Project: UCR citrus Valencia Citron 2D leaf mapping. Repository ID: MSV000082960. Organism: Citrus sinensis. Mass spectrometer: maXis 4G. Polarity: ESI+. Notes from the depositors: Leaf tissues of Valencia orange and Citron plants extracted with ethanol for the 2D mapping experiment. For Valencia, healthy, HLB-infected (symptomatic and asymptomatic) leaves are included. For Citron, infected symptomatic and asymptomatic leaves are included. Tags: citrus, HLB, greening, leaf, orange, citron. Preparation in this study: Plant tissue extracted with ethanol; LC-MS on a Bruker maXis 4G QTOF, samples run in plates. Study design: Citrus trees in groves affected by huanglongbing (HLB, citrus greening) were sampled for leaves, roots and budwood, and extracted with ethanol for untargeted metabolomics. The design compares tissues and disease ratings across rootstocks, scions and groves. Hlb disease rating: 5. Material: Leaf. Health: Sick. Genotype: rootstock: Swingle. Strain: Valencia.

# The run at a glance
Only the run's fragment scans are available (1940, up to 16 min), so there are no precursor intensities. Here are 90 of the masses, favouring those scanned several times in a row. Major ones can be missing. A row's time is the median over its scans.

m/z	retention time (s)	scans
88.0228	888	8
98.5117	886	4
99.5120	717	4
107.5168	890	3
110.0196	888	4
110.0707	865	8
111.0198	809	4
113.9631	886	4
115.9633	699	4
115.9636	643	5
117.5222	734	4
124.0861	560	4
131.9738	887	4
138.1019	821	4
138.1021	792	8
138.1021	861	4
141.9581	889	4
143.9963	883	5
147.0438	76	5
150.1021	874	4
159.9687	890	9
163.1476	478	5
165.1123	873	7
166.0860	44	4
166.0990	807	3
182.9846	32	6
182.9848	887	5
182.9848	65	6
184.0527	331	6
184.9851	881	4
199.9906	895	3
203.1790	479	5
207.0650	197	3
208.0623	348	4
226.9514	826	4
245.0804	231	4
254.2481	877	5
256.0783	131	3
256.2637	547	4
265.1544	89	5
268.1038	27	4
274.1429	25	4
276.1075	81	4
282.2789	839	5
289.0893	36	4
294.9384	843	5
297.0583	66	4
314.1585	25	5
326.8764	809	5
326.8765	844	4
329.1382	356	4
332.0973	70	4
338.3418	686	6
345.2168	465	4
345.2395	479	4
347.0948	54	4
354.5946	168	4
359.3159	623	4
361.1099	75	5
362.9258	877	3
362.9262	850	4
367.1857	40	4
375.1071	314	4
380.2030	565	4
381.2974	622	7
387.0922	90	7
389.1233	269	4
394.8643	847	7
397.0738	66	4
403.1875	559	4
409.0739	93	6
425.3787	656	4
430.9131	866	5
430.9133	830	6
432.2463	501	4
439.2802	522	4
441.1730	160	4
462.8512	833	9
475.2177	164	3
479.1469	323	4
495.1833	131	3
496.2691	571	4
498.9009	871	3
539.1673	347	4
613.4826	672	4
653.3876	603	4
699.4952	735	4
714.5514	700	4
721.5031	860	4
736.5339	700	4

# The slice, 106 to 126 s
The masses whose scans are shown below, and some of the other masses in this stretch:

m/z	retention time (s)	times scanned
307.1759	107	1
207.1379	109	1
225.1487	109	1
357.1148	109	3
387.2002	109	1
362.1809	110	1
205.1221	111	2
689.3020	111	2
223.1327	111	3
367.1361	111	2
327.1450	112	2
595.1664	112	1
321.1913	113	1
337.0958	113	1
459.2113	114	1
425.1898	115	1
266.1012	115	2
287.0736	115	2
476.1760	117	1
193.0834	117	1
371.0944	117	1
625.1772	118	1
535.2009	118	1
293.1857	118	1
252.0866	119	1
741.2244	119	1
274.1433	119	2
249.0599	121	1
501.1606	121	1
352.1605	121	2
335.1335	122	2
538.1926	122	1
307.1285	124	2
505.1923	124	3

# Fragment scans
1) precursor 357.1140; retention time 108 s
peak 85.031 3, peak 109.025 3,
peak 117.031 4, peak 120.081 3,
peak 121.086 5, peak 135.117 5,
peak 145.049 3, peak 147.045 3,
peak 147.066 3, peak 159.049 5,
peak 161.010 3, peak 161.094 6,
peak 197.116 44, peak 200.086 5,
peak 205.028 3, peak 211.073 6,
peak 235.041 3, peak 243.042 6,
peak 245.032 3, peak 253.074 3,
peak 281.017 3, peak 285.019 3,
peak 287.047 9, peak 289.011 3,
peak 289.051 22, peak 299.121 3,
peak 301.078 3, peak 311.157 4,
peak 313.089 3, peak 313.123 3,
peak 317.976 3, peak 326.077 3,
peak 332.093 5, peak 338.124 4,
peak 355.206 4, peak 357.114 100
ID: C14H22NaO9+; most likely C14H22O9 as [M+Na]+. No structure assigned. This scan alone may not settle the call.
Assigned peaks: 357.114 C14H22NaO9+ precursor; 313.123 C13H22NaO7+ loss of CO2; 289.051 C9H14NaO9+ loss of C5H8; 285.019 C9H10NaO9+ loss of C5H12; 235.041 C6H12NaO8+; 147.066 C6H11O4+; 145.049 C6H9O4+; 135.117 C10H15+; 121.086 C5H13O3+; 117.031 C6H6NaO+; 109.025 C4H6NaO2+

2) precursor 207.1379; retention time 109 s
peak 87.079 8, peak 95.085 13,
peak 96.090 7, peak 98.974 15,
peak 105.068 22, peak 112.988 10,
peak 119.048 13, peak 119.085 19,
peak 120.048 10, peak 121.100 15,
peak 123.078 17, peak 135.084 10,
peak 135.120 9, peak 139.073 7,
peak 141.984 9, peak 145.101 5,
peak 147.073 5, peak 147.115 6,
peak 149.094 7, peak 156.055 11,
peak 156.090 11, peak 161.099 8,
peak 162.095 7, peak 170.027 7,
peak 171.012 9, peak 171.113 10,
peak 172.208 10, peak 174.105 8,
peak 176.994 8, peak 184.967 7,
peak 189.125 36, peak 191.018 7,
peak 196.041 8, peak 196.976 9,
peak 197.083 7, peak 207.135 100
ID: Composition C13H19O2+; not identified further.

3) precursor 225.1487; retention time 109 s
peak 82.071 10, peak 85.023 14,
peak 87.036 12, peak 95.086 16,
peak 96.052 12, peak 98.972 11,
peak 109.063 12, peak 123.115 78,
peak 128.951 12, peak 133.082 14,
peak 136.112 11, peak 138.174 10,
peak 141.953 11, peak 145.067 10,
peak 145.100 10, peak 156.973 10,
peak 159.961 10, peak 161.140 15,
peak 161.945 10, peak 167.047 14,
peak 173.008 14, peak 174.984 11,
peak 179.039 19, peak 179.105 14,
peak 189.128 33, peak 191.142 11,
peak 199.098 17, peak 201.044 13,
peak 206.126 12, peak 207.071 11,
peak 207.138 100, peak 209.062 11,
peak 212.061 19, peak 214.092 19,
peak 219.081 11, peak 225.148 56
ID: Composition C13H21O3+; not identified further. Much of the strong signal is not assigned to this ion.

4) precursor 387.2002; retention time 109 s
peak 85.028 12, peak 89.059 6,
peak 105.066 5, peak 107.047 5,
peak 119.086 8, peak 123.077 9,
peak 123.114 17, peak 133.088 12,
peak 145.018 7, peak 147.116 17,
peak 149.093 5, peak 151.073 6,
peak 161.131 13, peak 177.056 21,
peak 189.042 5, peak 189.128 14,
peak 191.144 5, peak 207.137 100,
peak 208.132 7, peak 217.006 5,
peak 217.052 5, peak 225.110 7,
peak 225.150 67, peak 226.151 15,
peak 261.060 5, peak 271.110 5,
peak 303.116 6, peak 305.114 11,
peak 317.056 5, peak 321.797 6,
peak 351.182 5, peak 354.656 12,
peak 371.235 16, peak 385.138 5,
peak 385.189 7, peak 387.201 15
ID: Ion formula probably C19H31O8+.
Possible structures (probability): CC(=O)C=CC12OC1(C)CC(OC1OC(CO)C(O)C(O)C1O)CC2(C)C as [M+H]+: 0.11; Pisumionoside, CC(=O)C=CC1(O)C(C)(C)CC(OC2OC(CO)C(O)C(O)C2O)CC1(C)O as [M+H-H2O]+: 0.07; CC(=O)C=C(O)C1=C(C)CC(OC2OC(CO)C(O)C(O)C2O)CC1(C)C as [M+H]+: 0.05; CC(=O)C=CC12OC(CC1(C)C)CC2(C)OC1OC(CO)C(O)C(O)C1O as [M+H]+: 0.03; none of these: 0.74
Assigned peaks: 387.201 C19H31O8+ precursor; 351.182 C19H27O6+ loss of 2 H2O; 261.060 C10H13O8+; 225.150 C13H21O3+; 225.110 C12H17O4+; 207.137 C13H19O2+; 191.144 C13H19O+; 189.128 C13H17O+; 177.056 C10H9O3+; 161.131 C12H17+; 147.116 C11H15+; 119.086 C9H11+; 89.059 C4H9O2+; 85.028 C4H5O2+

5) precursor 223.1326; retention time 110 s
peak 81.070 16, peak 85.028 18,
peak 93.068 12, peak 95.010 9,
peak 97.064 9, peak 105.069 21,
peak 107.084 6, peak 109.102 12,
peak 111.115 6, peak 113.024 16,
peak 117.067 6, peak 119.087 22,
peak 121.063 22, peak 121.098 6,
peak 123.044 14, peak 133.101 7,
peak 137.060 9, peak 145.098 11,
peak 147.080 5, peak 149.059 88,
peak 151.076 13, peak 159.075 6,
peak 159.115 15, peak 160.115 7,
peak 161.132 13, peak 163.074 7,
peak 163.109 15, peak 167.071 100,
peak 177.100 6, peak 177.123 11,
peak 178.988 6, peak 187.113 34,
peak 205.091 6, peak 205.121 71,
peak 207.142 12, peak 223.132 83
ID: Composition C13H19O3+; not identified further.
Assigned peaks: 223.132 C13H19O3+ precursor; 205.121 C13H17O2+ loss of H2O; 187.113 C13H15O+ loss of 2 H2O; 167.071 C9H11O3+ loss of C4H8; 163.074 C10H11O2+ loss of C3H8O; 161.132 C12H17+ loss of CH2O3; 151.076 C9H11O2+ loss of C4H8O; 149.059 C9H9O2+ loss of C4H10O; 147.080 C10H11O+ loss of C3H8O2; 137.060 C8H9O2+ loss of C5H10O; 133.101 C10H13+ loss of C3H6O3; 123.044 C7H7O2+; 113.024 C5H5O3+; 111.115 C8H15+; 109.102 C8H13+; 105.069 C8H9+; 97.064 C6H9O+; 93.068 C7H9+; 85.028 C4H5O2+; 81.070 C6H9+

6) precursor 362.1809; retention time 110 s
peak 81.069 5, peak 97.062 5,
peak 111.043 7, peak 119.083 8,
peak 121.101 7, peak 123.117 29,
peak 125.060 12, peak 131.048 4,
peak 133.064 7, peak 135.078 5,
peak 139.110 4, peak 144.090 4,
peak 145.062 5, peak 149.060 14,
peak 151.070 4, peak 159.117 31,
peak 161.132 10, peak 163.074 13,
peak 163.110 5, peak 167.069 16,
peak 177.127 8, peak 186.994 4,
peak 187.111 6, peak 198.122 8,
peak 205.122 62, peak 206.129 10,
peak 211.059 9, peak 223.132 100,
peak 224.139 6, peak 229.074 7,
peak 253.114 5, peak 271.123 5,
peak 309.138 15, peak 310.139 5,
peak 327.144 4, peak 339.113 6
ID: C16H28NO8+; most likely C16H24O8 as [M+NH4]+. No structure assigned.
Assigned peaks: 327.144 C16H23O7+ loss of H2O + NH3; 223.132 C13H19O3+; 205.122 C13H17O2+; 187.111 C13H15O+; 177.127 C12H17O+; 167.069 C9H11O3+; 163.110 C11H15O+; 163.074 C10H11O2+; 161.132 C12H17+; 159.117 C12H15+; 149.060 C9H9O2+; 133.064 C9H9O+; 125.060 C7H9O2+; 123.117 C9H15+; 121.101 C9H13+; 111.043 C6H7O2+; 81.069 C6H9+

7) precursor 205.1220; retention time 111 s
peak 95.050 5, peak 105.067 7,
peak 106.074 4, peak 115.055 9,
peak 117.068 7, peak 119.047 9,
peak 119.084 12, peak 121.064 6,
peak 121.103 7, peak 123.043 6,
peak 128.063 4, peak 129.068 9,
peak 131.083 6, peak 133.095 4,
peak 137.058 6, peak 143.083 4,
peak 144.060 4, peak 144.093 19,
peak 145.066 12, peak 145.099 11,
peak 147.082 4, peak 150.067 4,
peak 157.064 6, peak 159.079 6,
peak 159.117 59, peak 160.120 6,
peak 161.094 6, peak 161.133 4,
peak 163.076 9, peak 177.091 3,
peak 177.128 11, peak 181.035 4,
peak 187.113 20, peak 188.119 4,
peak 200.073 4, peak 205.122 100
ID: Composition C13H17O2+; not identified further.
Assigned peaks: 205.122 C13H17O2+ precursor; 187.113 C13H15O+ loss of H2O; 177.128 C12H17O+ loss of CO; 177.091 C11H13O2+ loss of C2H4; 163.076 C10H11O2+ loss of C3H6; 161.133 C12H17+ loss of CO2; 159.117 C12H15+ loss of CH2O2; 159.079 C11H11O+ loss of C2H6O; 157.064 C11H9O+; 145.099 C11H13+ loss of C2H4O2; 145.066 C10H9O+ loss of C3H8O; 137.058 C8H9O2+ loss of C5H8; 129.068 C10H9+ loss of C3H8O2; 123.043 C7H7O2+ loss of C6H10; 121.064 C8H9O+ loss of C5H8O; 119.084 C9H11+ loss of C4H6O2; 115.055 C9H7+ loss of C4H10O2

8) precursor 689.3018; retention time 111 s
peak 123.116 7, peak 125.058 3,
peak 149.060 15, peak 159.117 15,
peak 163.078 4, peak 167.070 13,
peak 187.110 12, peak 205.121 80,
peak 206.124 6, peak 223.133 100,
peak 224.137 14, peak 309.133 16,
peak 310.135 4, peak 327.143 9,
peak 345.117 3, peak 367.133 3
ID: Appears at about the same time as scan 6, and the two masses fit one molecule, C16H24O8, as [M+NH4]+ there and [2M+H]+ here. That would make the ion C32H49O16+.
Assigned peaks: 327.143 C16H23O7+; 309.133 C16H21O6+; 223.133 C13H19O3+; 205.121 C13H17O2+; 187.110 C13H15O+; 167.070 C9H11O3+; 159.117 C12H15+; 149.060 C9H9O2+; 123.116 C9H15+

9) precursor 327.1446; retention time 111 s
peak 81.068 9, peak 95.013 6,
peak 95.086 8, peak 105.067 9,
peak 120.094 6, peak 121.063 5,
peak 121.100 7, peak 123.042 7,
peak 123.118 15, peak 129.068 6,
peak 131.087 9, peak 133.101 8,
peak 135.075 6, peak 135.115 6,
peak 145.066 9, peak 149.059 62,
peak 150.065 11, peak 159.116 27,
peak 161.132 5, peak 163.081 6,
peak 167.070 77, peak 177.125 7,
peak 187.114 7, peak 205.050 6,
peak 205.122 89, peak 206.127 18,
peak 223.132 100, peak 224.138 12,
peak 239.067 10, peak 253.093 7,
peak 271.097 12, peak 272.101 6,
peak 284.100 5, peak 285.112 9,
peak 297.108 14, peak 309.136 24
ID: Appears at about the same time as scan 6, and together they fit one molecule, C16H24O8, as [M+NH4]+ there and [M+H-H2O]+ here. So this ion is probably C16H23O7+.
Assigned peaks: 223.132 C13H19O3+; 205.122 C13H17O2+; 167.070 C9H11O3+; 161.132 C12H17+; 159.116 C12H15+; 149.059 C9H9O2+; 133.101 C10H13+; 131.087 C10H11+; 121.100 C9H13+; 121.063 C8H9O+; 95.086 C7H11+; 95.013 C5H3O2+

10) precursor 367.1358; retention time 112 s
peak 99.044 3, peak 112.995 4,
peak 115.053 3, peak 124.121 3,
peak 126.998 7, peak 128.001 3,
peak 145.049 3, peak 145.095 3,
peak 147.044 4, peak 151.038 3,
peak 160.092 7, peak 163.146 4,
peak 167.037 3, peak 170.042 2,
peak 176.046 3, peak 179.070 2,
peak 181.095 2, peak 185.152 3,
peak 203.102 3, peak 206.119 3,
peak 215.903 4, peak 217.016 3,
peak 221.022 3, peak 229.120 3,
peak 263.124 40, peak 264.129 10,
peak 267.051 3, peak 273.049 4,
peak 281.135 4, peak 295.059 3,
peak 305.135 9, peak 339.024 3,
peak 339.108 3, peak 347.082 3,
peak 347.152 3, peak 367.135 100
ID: Elutes with scan 6, and together they fit one molecule, C16H24O8, as [M+NH4]+ there and [M+Na]+ here. The ion is then C16H24NaO8+.
Assigned peaks: 367.135 C16H24NaO8+ precursor; 305.135 C15H22NaO5+ loss of CH2O3; 281.135 C13H22NaO5+ loss of C3H2O3; 263.124 C13H20NaO4+; 203.102 C11H16NaO2+; 185.152 C11H21O2+; 179.070 C10H11O3+; 151.038 C8H7O3+; 147.044 C9H7O2+; 145.049 C6H9O4+; 99.044 C5H7O2+

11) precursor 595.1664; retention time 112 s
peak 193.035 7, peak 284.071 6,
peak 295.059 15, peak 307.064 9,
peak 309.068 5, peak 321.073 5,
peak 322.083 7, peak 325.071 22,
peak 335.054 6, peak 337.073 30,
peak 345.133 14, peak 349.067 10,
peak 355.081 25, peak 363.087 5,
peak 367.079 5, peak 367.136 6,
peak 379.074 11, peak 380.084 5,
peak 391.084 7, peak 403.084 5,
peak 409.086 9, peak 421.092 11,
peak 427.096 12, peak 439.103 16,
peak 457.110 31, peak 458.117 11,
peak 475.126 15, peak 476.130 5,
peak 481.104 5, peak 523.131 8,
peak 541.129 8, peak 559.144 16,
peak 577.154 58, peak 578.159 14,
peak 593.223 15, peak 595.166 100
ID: C27H30O15, [M+H]+: Vicenin 2 or an isomer (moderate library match). c12oc(-c3ccc(O)cc3)cc(=O)c1c(O)c(C1OC(CO)C(O)C(O)C1O)c(O)c2C1OC(CO)C(O)C(O)C1O.
Assigned peaks: 595.166 C27H31O15+ precursor; 577.154 C27H29O14+ loss of H2O; 559.144 C27H27O13+ loss of 2 H2O; 541.129 C27H25O12+ loss of 3 H2O; 475.126 C23H23O11+; 457.110 C23H21O10+; 439.103 C16H23O14+; 403.084 C16H19O12+; 391.084 C15H19O12+; 355.081 C19H15O7+; 337.073 C12H17O11+; 325.071 C18H13O6+; 321.073 C19H13O5+; 307.064 C11H15O10+; 295.059 C17H11O5+

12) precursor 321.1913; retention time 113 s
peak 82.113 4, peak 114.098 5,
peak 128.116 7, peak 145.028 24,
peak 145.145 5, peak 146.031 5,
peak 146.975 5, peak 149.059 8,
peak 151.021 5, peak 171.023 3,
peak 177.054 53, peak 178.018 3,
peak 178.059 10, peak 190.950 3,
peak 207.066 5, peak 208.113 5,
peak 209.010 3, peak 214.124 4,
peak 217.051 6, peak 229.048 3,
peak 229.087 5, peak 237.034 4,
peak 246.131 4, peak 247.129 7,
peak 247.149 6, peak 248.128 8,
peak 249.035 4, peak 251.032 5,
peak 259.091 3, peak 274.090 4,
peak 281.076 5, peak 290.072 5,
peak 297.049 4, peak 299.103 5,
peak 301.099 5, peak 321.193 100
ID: C16H25N4O3+; most likely C16H24N4O3 as [M+H]+. No structure assigned. Class: Cinnamic acids and derivatives.
Possible structures for C16H24N4O3 [M+H]+ (probability): COc1cc(C=CC(=O)NCCCCCNC(=N)N)ccc1O (in silico): 0.11; CNCCCCN=C(N)NC(=O)C=Cc1ccc(O)c(OC)c1: 0.06; COc1cc(C=CC(=O)NCCCCN(C)C(=N)N)ccc1O (in silico): 0.04; none of these: 0.79
Assigned peaks: 321.193 C16H25N4O3+ precursor; 248.128 C14H18NO3+ loss of C2H7N3; 214.124 C14H16NO+; 208.113 C15H14N+; 177.054 C10H9O3+; 149.059 C9H9O2+; 145.145 C6H17N4+; 145.028 C9H5O2+

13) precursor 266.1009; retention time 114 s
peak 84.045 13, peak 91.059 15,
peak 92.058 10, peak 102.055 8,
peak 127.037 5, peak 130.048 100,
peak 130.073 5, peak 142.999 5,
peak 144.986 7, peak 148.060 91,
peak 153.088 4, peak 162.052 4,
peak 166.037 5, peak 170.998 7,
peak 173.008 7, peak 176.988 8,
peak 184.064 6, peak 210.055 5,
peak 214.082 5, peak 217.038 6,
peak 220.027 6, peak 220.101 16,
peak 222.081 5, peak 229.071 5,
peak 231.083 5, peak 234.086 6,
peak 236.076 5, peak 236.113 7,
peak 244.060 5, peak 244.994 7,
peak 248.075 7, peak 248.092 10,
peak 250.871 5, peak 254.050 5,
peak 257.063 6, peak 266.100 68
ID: C13H16NO5+; most likely C13H15NO5 as [M+H]+. No structure assigned.
Possible structures for C13H15NO5 [M+H]+ (probability): N-Phenylacetylglutamic acid, O=C(O)CCC(NC(=O)Cc1ccccc1)C(=O)O: 0.21; none of these: 0.79
Assigned peaks: 266.100 C13H16NO5+ precursor; 248.092 C13H14NO4+ loss of H2O; 148.060 C5H10NO4+; 130.048 C5H8NO3+; 102.055 C4H8NO2+; 84.045 C4H6NO+

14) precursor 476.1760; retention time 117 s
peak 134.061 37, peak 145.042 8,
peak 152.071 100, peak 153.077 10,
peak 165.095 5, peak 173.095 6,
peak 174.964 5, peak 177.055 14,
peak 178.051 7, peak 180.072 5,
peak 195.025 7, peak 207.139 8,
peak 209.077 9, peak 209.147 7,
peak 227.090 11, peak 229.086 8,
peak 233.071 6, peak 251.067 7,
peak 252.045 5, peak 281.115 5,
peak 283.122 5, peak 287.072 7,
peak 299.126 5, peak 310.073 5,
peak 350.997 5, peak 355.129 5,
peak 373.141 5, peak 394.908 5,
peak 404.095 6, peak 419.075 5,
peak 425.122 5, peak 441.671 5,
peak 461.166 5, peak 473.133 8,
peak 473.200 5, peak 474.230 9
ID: Ion formula probably C20H30NO12+.
Possible structures for C20H29NO12 [M+H]+ (probability): NC(=O)C(OC1OC(COC2OC(CO)C(O)C(O)C2O)C(O)C(O)C1O)c1ccccc1: 0.18; none of these: 0.82
Assigned peaks: 299.126 C18H19O4+; 281.115 C18H17O3+; 229.086 C14H13O3+; 227.090 C11H15O5+; 207.139 C13H19O2+; 177.055 C10H9O3+; 173.095 C12H13O+; 152.071 C8H10NO2+

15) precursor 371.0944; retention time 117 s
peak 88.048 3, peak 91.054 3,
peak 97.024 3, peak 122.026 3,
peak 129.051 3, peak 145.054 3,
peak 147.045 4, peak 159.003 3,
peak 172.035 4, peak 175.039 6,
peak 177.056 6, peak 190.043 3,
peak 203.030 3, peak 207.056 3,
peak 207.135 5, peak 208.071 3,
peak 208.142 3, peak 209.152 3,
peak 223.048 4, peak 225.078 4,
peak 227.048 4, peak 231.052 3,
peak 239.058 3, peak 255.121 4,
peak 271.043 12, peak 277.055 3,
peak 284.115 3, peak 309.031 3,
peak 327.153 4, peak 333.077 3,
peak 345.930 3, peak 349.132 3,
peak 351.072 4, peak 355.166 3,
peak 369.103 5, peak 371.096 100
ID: Ion formula probably C14H20NaO10+. This scan alone may not settle the call.

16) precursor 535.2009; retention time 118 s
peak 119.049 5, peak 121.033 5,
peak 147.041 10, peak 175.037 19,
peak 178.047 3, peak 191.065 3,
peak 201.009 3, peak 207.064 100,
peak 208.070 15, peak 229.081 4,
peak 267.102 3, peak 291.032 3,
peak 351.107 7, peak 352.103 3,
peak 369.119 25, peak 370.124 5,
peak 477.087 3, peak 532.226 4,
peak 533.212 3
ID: C23H35O14+; most likely C23H34O14 as [M+H]+. No structure assigned.
Possible structures for C23H34O14 [M+H]+ (probability): COc1cc(C=CC(=O)OCC2OC(OCC(O)C(O)C(O)C(C)O)C(O)C(O)C2O)cc(OC)c1O (in silico): 0.20; none of these: 0.80
Assigned peaks: 369.119 C17H21O9+; 207.064 C11H11O4+; 175.037 C10H7O3+; 119.049 C8H7O+

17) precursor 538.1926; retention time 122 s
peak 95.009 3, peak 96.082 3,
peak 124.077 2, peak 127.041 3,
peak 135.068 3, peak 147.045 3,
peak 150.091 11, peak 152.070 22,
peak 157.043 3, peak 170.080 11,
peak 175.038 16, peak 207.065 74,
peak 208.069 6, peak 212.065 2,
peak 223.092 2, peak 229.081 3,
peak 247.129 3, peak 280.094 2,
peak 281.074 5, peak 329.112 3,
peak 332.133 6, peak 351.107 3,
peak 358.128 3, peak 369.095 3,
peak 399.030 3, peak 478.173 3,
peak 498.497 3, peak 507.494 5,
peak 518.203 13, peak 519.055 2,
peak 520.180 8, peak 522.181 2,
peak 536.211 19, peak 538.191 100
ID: C25H32NO12+; most likely C25H31NO12 as [M+H]+. No structure assigned.
Possible structures for C25H31NO12 [M+H]+ (probability): COc1cc(C=CC(=O)OCC2OC(OCc3cnc(C)c(O)c3CO)C(O)C(O)C2O)cc(OC)c1O (in silico): 0.18; none of these: 0.82
Assigned peaks: 538.191 C25H32NO12+ precursor; 520.180 C25H30NO11+ loss of H2O; 351.107 C17H19O8+; 332.133 C14H22NO8+; 207.065 C11H11O4+; 175.038 C10H7O3+; 170.080 C8H12NO3+; 152.070 C8H10NO2+; 150.091 C9H12NO+; 147.045 C9H7O2+

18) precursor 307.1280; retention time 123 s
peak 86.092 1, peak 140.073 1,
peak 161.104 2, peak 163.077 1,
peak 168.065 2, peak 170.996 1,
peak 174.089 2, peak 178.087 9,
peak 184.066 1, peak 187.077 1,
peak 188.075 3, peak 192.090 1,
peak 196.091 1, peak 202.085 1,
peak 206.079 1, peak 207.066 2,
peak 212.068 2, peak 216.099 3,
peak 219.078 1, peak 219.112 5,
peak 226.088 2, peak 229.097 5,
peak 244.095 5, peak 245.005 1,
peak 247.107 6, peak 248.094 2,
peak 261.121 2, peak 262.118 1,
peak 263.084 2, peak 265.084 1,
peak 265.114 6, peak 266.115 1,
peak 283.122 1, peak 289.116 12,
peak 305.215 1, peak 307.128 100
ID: Ion formula probably C15H19N2O5+.
Assigned peaks: 307.128 C15H19N2O5+ precursor; 289.116 C15H17N2O4+ loss of H2O; 261.121 C14H17N2O3+ loss of CH2O2; 247.107 C13H15N2O3+ loss of C2H4O2; 244.095 C14H14NO3+ loss of CH5NO2; 229.097 C13H13N2O2+ loss of C2H6O3; 226.088 C14H12NO2+; 219.112 C12H15N2O2+ loss of C3H4O3; 212.068 C13H10NO2+; 207.066 C11H11O4+; 206.079 C11H12NO3+; 202.085 C12H12NO2+; 178.087 C10H12NO2+; 174.089 C11H12NO+; 168.065 C8H10NO3+

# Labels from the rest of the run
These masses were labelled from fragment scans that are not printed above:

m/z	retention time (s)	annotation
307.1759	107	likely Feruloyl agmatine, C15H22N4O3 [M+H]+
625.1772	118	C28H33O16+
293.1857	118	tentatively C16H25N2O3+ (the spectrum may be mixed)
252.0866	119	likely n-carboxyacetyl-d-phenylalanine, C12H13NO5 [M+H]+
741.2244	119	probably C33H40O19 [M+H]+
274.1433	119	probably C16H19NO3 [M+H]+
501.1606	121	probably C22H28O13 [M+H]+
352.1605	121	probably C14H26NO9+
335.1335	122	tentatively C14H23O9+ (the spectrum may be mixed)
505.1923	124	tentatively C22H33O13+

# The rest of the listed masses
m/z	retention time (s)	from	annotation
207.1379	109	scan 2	probably C13H19O2+
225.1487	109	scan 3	probably C13H21O3+ (the spectrum may be mixed)
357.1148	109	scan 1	probably C14H22O9 [M+Na]+
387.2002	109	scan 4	tentatively C19H31O8+
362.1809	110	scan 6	probably C16H24O8 [M+NH4]+
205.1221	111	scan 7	C13H17O2+
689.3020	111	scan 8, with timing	probably [2M+H]+ of the molecule that gives 362.1809 (C16H24O8)
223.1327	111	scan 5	C13H19O3+
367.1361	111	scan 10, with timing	probably [M+Na]+ of the molecule that gives 362.1809 (C16H24O8)
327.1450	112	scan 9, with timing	probably [M+H-H2O]+ of the molecule that gives 362.1809 (C16H24O8)
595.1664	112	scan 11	tentatively Vicenin 2 or an isomer, C27H30O15 [M+H]+
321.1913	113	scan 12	probably C16H24N4O3 [M+H]+
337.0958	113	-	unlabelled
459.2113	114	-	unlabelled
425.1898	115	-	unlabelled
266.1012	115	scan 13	probably C13H15NO5 [M+H]+
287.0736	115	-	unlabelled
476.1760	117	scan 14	tentatively C20H30NO12+
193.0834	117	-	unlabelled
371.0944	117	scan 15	tentatively C14H20NaO10+
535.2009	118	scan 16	probably C23H34O14 [M+H]+
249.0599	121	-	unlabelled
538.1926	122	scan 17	probably C25H31NO12 [M+H]+
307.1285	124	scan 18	tentatively C15H19N2O5+

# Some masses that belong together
- At 110 s, 4 masses probably come from one molecule, C16H24O8: 362.1809 [M+NH4]+, 367.1361 [M+Na]+, 327.1450 [M+H-H2O]+ and 689.3020 [2M+H]+.